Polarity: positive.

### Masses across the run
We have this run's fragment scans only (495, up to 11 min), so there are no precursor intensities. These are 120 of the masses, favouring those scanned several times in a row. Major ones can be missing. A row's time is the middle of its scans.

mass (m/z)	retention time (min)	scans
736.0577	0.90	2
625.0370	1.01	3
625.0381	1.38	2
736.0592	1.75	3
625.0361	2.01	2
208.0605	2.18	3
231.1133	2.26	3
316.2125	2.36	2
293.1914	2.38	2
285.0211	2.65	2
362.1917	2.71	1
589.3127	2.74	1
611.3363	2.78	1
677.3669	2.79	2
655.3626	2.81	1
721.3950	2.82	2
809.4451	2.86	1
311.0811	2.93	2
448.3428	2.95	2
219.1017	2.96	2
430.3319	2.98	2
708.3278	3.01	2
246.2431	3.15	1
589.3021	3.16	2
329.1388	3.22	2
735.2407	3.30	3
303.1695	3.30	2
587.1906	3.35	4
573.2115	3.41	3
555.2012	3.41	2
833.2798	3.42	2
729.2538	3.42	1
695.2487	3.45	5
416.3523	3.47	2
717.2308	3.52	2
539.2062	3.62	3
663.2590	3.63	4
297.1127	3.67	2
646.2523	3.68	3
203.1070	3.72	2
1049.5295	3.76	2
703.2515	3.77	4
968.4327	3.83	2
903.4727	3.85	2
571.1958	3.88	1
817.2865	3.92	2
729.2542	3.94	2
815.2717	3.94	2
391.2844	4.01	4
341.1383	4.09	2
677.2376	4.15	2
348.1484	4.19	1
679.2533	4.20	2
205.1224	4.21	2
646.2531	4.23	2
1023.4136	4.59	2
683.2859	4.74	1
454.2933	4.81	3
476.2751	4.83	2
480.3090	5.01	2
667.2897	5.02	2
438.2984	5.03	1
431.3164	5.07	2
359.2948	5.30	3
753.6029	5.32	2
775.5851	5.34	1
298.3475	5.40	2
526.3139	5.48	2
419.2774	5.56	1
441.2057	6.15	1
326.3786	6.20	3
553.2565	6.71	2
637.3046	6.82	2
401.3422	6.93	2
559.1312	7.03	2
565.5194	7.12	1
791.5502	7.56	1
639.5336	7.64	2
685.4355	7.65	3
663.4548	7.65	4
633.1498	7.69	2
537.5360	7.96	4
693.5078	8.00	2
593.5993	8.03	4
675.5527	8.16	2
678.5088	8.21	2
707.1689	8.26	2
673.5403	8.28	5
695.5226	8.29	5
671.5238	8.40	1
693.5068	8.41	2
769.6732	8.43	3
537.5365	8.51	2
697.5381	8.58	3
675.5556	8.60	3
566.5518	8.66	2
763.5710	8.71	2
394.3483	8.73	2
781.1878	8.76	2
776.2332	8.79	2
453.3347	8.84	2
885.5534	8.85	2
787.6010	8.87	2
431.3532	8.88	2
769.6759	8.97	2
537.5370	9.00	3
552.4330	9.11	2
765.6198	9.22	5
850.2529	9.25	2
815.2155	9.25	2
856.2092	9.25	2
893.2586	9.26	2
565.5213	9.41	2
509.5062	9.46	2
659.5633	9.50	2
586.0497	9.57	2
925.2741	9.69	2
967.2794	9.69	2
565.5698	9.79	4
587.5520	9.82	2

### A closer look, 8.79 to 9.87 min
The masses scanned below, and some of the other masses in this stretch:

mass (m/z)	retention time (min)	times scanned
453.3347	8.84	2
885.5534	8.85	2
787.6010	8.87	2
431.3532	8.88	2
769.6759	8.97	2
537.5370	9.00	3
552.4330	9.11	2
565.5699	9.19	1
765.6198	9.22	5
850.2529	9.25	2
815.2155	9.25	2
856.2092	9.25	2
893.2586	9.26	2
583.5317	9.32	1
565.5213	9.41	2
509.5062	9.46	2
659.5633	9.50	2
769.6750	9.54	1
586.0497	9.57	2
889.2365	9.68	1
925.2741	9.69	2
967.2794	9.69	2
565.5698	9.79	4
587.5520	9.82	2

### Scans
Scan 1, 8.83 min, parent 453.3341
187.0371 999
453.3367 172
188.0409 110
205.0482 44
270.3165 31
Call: Best ion formula, uncertain: C28H46NaO3+.
Ranked candidates for C28H46O3 [M+Na]+: Cc1c(O)cc2c(c1C=O)OC(C)(CCCC(C)CCCC(C)CCCC(C)C)CC2 (11%); Cc1cc(O)c(C=O)c2c1OC(C)(CCCC(C)CCCC(C)CCCC(C)C)CC2 (10%); CC(=O)c1c(O)ccc2c1OC(C)(CCCC(C)CCCC(C)CCCC(C)C)CC2 (6%); CC(=O)c1cc2c(cc1O)OC(C)(CCCC(C)CCCC(C)CCCC(C)C)CC2 (4%); something else (69%)
Assigned peaks: 453.3367 = C28H46NaO3+ precursor; 187.0371 = C9H8NaO3+

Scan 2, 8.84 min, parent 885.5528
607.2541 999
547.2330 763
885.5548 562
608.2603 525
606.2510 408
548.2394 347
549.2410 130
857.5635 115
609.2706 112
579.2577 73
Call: Likely formula C55H72N4O6 ([M+H]+, ion C55H73N4O6+). Class: Tetrapyrroles and derivatives.
Assigned peaks: 885.5548 = C55H73N4O6+ precursor; 609.2706 = C35H37N4O6+; 607.2541 = C35H35N4O6+; 547.2330 = C33H31N4O4+

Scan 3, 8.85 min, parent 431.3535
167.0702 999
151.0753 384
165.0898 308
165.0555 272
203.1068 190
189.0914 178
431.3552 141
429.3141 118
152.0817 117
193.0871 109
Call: Best ion formula, uncertain: C28H47O3+.
Ranked candidates for C28H46O3 [M+H]+: CC1=C(C)C2=C(CCC(C)(CCCC(C)CCCC(C)CCCC(C)C)O2)C(=O)C1=O (11%); CC(=CCC1=C(O)C(C)=C(C)C(=O)C1=O)CCCC(C)CCCC(C)CCCC(C)C (6%); Cc1c(O)cc2c(c1C)OC(C)(CCCC(C)CCCC(C)CCCC(C)C)CC2=O (5%); Cc1c(O)cc2c(c1C=O)OC(C)(CCCC(C)CCCC(C)CCCC(C)C)CC2 (3%); something else (75%)
Assigned peaks: 431.3552 = C28H47O3+ precursor; 203.1068 = C13H15O2+; 193.0871 = C11H13O3+; 189.0914 = C12H13O2+; 167.0702 = C9H11O3+; 165.0555 = C9H9O3+; 151.0753 = C9H11O2+

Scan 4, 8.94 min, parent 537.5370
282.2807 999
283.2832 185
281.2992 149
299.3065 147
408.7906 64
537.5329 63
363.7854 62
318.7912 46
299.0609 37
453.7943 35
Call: The ion is C34H69N2O2+.

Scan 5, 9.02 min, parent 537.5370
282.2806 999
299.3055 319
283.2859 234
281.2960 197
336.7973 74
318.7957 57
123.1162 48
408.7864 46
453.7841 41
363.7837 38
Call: [M+H]+ of C34H68N2O2; a weak lead is N-[2-(hexadecanoylamino)ethyl]hexadecanamide, CCCCCCCCCCCCCCCC(=O)NCCNC(=O)CCCCCCCCCCCCCCC or something close to it. Class: Fatty Acyls.
Assigned peaks: 299.3055 = C18H39N2O+; 282.2806 = C18H36NO+; 281.2960 = C18H37N2+; 123.1162 = C9H15+

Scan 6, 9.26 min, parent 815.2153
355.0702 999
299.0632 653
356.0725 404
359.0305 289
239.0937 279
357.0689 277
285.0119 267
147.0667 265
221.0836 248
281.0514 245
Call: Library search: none. No formula scored well. Small ions: 147.0667 C7H7N4+.

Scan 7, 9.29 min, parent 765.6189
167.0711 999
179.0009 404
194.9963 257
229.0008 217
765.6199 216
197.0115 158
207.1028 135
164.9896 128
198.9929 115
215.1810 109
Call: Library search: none. No formula scored well. Small ions: 167.0711 C9H11O3+.

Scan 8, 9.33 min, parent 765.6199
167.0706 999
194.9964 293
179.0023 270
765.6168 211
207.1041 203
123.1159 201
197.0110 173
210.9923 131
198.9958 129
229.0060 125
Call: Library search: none. No formula scored well. Small ions: 167.0706 C9H11O3+.

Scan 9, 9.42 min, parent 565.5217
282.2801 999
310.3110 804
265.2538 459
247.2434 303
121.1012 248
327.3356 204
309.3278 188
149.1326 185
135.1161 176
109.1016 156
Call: Best ion formula, uncertain: C36H69O4+. Much of the strong signal is not assigned to this ion.

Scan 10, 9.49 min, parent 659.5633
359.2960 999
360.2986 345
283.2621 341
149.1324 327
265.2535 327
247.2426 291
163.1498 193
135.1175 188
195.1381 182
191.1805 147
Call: Likely formula C42H74O5 ([M+H]+, ion C42H75O5+). A better scan would help confirm this.
Assigned peaks: 359.2960 = C24H39O2+; 265.2535 = C18H33O+; 247.2426 = C18H31+; 195.1381 = C12H19O2+; 191.1805 = C14H23+; 149.1324 = C11H17+; 135.1175 = C10H15+

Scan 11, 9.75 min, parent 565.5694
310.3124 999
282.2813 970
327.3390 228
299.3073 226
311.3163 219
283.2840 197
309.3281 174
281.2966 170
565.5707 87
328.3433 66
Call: Best ion formula, uncertain: C36H73N2O2+. A better scan would help confirm this.

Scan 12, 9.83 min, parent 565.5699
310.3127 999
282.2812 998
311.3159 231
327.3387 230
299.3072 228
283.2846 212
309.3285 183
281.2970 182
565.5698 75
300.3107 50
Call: Best ion formula, uncertain: C36H73N2O2+. A better scan would help confirm this.

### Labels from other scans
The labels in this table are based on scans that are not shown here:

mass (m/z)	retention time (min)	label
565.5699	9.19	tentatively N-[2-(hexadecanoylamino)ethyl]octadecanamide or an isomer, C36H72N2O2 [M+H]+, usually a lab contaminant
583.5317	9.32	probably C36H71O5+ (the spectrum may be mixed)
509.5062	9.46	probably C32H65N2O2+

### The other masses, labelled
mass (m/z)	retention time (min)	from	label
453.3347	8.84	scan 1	tentatively C28H46NaO3+
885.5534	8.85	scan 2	probably C55H72N4O6 [M+H]+
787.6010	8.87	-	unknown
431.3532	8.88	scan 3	tentatively C28H47O3+
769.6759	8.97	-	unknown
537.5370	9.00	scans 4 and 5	tentatively N-[2-(hexadecanoylamino)ethyl]hexadecanamide or an isomer, C34H68N2O2 [M+H]+, usually a lab contaminant
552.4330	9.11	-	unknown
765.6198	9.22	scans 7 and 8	unknown
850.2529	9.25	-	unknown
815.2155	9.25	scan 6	unknown
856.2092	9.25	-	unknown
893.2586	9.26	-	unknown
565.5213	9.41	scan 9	tentatively C36H69O4+ (the spectrum may be mixed)
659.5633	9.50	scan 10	probably C42H74O5 [M+H]+
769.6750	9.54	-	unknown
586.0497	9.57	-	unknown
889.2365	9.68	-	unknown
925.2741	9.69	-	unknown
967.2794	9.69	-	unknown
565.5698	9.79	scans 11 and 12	tentatively C36H73N2O2+
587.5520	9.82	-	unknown